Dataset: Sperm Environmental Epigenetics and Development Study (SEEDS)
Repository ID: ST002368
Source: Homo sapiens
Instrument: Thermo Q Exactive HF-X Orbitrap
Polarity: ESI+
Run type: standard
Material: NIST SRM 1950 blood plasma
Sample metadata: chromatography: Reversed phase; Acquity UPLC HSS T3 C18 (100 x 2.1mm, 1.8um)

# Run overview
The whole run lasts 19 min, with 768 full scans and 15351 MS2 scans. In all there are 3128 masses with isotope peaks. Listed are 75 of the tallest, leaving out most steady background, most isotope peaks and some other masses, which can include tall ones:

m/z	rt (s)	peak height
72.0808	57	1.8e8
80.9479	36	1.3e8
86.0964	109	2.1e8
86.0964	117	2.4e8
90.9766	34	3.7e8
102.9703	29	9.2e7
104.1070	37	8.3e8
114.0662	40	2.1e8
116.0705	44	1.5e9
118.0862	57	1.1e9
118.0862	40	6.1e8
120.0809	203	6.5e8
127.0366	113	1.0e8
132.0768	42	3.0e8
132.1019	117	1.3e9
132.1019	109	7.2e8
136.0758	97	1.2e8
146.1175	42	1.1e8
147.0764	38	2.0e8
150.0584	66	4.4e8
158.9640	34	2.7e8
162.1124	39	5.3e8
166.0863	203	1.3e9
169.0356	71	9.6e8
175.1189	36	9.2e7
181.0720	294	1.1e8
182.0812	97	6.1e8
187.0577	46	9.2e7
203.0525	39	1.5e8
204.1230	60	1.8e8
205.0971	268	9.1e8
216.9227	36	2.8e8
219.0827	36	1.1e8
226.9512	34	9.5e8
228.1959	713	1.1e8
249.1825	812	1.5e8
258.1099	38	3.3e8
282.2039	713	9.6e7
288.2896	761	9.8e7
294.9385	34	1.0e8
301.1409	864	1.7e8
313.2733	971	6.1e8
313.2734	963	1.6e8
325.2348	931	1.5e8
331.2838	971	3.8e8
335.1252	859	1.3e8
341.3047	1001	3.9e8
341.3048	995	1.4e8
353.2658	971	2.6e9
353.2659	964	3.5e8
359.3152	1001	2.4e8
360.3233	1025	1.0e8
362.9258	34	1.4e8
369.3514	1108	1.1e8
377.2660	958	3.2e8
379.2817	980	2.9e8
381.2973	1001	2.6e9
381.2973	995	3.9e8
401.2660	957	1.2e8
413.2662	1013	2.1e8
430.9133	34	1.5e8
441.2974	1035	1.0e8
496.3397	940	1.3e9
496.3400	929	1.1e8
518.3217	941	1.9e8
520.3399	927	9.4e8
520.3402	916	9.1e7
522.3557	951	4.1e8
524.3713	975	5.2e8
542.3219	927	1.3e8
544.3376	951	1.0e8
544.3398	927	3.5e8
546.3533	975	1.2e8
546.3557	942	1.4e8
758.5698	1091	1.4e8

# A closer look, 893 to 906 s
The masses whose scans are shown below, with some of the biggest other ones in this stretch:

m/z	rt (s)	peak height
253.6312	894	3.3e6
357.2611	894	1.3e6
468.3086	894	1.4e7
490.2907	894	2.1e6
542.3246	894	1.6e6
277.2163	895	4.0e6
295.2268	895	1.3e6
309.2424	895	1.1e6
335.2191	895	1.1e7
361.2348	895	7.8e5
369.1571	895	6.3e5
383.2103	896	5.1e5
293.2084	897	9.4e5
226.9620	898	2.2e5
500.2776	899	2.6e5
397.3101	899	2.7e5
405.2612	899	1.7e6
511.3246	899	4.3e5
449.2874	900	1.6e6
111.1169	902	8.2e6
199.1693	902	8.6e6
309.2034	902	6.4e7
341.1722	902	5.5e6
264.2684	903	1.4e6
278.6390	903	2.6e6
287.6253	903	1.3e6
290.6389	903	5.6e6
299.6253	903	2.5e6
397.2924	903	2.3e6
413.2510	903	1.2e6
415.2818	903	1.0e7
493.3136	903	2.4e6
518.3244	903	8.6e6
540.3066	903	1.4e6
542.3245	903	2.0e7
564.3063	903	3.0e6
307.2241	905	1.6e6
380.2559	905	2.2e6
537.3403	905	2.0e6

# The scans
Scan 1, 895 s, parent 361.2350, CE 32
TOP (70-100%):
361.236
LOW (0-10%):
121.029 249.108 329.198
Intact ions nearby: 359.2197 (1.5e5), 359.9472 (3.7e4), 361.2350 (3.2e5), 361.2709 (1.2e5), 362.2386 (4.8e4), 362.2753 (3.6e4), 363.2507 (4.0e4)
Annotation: Best ion formula, uncertain: C20H34NaO4+.

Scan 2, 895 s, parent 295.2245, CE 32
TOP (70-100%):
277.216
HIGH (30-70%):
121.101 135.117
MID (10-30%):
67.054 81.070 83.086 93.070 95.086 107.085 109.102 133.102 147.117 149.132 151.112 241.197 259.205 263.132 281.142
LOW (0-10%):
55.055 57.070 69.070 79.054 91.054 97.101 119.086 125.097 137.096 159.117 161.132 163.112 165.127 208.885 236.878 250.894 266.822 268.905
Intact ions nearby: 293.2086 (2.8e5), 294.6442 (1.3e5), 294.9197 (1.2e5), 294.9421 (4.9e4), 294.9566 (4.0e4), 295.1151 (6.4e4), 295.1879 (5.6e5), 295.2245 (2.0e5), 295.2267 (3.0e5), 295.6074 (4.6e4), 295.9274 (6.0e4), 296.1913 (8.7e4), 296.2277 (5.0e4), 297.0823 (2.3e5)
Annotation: Small ions: 149.132 C11H17+, 97.101 C7H13+, 95.086 C7H11+, 93.070 C7H9+, 91.054 C7H7+, 83.086 C6H11+, 81.070 C6H9+, 79.054 C6H7+, 69.070 C5H9+, 67.054 C5H7+, 55.055 C4H7+. The spectrum may be mixed.

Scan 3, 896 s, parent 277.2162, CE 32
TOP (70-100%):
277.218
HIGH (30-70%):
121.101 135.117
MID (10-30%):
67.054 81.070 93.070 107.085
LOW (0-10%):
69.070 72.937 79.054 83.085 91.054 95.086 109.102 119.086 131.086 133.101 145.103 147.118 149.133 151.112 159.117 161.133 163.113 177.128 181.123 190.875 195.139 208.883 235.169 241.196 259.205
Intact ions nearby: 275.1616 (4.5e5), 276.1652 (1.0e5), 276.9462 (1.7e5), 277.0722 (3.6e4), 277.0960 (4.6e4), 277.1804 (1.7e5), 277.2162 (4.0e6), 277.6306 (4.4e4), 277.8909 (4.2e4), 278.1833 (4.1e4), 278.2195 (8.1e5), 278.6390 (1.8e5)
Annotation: Composition C18H29O2+; not identified further. Confidence 1.00. Likely class: Fatty Acyls.
Peaks:
  67.054: C5H7+
  69.070: C5H9+
  79.054: C6H7+
  81.070: C6H9+
  83.085: C6H11+
  91.054: C7H7+
  93.070: C7H9+
  95.086: C7H11+
  107.085: C8H11+
  109.102: C8H13+
  119.086: C9H11+
  121.101: C9H13+
  131.086: C10H11+
  133.101: C10H13+
  135.117: C10H15+
  147.118: C11H15+
  149.133: C11H17+
  151.112: C10H15O+
  159.117: C12H15+
  161.133: C12H17+
  163.113: C11H15O+
  177.128: C12H17O+
  181.123: C11H17O2+
  235.169: C15H23O2+
  241.196: C18H25+
  259.205: C18H27O+
  277.218: precursor

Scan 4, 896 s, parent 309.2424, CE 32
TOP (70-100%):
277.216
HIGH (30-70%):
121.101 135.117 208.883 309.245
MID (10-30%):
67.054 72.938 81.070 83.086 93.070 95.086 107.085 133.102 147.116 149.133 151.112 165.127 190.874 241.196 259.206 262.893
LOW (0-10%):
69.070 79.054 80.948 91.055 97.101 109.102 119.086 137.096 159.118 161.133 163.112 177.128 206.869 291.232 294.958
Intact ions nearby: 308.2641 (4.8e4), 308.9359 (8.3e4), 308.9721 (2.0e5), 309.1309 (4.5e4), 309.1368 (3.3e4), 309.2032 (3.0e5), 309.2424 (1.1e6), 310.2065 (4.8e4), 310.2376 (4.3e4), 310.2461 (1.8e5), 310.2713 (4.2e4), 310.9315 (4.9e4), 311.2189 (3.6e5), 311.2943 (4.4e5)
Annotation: Composition C19H33O3+; not identified further. Confidence 1.00. Likely class: Fatty Acyls.
Peaks:
  67.054: C5H7+
  69.070: C5H9+
  79.054: C6H7+
  81.070: C6H9+
  83.086: C6H11+
  91.055: C7H7+
  93.070: C7H9+
  95.086: C7H11+
  97.101: C7H13+
  107.085: C8H11+
  109.102: C8H13+
  119.086: C9H11+
  121.101: C9H13+
  133.102: C10H13+
  135.117: C10H15+
  137.096: C9H13O+
  147.116: C11H15+
  149.133: C11H17+
  151.112: C10H15O+
  159.118: C12H15+
  161.133: C12H17+
  163.112: C11H15O+
  165.127: C11H17O+
  177.128: C12H17O+
  241.196: C18H25+
  259.206: C18H27O+
  277.216: C18H29O2+
  291.232: C19H31O2+
  309.245: precursor

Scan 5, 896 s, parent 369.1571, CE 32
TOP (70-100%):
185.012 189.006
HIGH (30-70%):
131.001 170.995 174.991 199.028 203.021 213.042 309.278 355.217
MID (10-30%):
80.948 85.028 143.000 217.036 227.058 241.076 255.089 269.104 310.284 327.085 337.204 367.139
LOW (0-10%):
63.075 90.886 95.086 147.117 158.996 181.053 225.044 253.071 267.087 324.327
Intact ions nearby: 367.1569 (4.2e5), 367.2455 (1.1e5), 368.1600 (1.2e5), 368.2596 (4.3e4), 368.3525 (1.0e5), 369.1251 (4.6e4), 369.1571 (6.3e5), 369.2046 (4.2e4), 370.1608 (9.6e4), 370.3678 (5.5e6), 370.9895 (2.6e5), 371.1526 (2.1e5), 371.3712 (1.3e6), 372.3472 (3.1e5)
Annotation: Reads as metal adduct ion. Confidence 0.61.

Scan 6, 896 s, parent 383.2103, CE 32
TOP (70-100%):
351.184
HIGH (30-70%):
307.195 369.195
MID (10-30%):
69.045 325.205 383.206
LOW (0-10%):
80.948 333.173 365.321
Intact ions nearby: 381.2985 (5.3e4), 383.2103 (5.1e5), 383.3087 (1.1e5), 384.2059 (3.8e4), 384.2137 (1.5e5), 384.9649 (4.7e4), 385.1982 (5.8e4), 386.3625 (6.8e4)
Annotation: Precursor loses CH4O to 351.184. Small ions: 69.045 C3H5N2+. Ranked ion formulas (unconfirmed): C17H35O7S+ 0.08.

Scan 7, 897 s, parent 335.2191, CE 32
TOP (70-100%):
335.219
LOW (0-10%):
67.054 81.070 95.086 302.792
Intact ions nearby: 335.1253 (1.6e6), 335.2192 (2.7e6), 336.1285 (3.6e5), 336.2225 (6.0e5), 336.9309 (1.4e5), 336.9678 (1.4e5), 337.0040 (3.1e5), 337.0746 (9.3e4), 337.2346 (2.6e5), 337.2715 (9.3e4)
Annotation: Composition C18H32NaO4+; not identified further. This ion alone may not settle the call. Confidence 0.98.
Peaks:
  67.054: C5H7+
  81.070: C6H9+
  95.086: C7H11+
  335.219: precursor

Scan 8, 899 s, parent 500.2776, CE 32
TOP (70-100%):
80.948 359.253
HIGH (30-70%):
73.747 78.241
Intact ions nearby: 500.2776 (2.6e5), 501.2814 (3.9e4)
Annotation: Composition C25H43NO7P+; not identified further. This scan alone may not settle the call.

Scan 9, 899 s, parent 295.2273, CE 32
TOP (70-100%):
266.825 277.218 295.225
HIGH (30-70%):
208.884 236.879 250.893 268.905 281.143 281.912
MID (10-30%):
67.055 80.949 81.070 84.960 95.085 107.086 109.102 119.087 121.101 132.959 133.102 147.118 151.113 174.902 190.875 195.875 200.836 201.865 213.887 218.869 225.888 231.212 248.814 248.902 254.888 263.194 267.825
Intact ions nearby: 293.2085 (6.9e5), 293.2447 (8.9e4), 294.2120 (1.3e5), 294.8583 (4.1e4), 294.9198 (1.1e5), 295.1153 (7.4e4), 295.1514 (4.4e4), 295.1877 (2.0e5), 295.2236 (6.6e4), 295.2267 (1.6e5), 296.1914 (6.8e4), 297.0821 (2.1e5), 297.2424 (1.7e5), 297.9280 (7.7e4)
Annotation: Best ion formula, uncertain: C18H31O3+. Much of the strong signal is not assigned to this ion. The spectrum may be mixed.

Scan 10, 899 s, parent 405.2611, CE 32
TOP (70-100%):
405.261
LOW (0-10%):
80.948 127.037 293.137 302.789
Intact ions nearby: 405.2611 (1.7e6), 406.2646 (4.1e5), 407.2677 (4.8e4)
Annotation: Composition C22H38NaO5+; not identified further.

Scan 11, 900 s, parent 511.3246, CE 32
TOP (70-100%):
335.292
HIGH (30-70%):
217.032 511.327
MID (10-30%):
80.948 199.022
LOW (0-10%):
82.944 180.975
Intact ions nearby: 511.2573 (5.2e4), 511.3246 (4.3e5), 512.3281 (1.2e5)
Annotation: Best ion formula, uncertain: C26H48NaO8+. Confidence 0.56.
Peaks:
  199.022: C6H8NaO6+
  217.032: C6H10NaO7+
  335.292: C20H40NaO2+
  511.327: precursor

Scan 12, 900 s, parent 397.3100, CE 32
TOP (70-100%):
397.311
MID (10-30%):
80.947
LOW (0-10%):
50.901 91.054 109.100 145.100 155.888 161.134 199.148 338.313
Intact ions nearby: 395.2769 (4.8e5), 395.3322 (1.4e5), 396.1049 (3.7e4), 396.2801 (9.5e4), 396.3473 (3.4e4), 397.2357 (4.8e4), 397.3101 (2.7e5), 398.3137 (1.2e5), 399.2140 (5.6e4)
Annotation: Composition C27H41O2+; not identified further. This scan alone may not settle the call.

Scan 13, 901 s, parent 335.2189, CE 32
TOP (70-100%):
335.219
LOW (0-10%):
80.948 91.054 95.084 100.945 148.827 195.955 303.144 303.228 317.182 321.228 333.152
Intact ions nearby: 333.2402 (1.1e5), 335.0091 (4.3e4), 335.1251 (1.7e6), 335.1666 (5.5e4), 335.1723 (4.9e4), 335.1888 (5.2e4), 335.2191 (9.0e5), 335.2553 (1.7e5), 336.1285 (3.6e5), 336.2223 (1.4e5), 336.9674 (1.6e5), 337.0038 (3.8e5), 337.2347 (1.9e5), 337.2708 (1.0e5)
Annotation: Composition C18H32NaO4+; not identified further. This ion alone may not settle the call. The spectrum may be mixed.

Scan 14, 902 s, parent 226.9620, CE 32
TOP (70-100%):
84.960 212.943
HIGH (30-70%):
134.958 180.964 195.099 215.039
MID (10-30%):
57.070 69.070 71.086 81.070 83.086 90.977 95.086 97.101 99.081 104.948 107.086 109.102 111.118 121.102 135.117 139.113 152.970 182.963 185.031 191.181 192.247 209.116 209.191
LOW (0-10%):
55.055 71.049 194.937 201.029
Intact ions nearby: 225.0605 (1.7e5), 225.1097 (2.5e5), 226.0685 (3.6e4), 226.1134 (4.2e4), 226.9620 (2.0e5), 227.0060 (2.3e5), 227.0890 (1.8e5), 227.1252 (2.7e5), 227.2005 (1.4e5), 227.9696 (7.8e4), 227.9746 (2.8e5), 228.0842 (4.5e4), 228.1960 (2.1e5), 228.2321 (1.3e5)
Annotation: No annotation. The spectrum may be mixed.

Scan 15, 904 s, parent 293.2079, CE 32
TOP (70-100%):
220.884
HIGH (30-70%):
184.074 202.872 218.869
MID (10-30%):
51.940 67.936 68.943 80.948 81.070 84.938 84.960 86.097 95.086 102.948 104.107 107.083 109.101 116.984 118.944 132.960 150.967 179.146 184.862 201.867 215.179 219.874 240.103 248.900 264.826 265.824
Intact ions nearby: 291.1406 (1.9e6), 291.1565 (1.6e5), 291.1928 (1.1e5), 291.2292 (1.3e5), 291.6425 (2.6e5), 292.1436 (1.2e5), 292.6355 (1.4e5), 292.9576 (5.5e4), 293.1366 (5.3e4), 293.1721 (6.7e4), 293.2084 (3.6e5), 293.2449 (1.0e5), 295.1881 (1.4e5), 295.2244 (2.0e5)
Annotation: Reads as inorganic or metal-containing ion. This scan alone may not settle the call. Confidence 0.78. The spectrum may be mixed.

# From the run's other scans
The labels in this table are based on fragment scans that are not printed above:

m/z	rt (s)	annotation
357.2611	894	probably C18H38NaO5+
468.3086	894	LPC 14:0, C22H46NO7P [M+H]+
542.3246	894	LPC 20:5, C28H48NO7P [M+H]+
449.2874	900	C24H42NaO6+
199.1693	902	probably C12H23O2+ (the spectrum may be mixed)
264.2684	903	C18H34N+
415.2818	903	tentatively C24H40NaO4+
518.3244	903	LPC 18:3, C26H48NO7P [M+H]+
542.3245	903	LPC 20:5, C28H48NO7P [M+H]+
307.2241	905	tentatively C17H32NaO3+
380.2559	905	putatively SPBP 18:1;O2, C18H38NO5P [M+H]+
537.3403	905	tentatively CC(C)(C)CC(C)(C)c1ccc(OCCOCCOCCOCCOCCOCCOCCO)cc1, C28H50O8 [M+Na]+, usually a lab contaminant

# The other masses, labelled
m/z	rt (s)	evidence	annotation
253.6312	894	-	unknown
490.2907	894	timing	probably [M+Na]+ of the molecule that gives 468.3086 (LPC 14:0)
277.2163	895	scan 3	C18H29O2+
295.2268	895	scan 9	tentatively C18H31O3+ (the spectrum may be mixed)
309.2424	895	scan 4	C19H33O3+
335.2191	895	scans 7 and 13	probably C18H32NaO4+
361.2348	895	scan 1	tentatively C20H34NaO4+
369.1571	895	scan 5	probably a metal adduct ion
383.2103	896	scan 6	unknown
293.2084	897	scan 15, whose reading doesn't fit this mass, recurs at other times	unknown (perhaps background, or a peak's tail)
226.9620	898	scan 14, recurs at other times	unknown (perhaps background, or a peak's tail)
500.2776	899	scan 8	probably C25H43NO7P+
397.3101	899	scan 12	probably C27H41O2+
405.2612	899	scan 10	probably C22H38NaO5+
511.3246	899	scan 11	tentatively C26H48NaO8+
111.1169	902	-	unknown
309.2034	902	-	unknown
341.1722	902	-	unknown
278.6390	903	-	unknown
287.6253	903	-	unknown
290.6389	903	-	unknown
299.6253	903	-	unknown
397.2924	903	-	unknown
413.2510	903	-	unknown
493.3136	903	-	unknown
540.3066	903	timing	probably [M+Na]+ of the molecule that gives 518.3244 (LPC 18:3)
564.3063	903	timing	probably [M+Na]+ of the molecule that gives 542.3245 (LPC 20:5)

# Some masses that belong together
- At 894 s, 2 masses probably come from one molecule, LPC 14:0 (C22H46NO7P): 468.3086 [M+H]+ and 490.2907 [M+Na]+.
- At 903 s, 2 masses probably come from one molecule, LPC 20:5 (C28H48NO7P): 542.3245 [M+H]+ and 564.3063 [M+Na]+.
- At 903 s, 2 masses probably come from one molecule, LPC 18:3 (C26H48NO7P): 518.3244 [M+H]+ and 540.3066 [M+Na]+.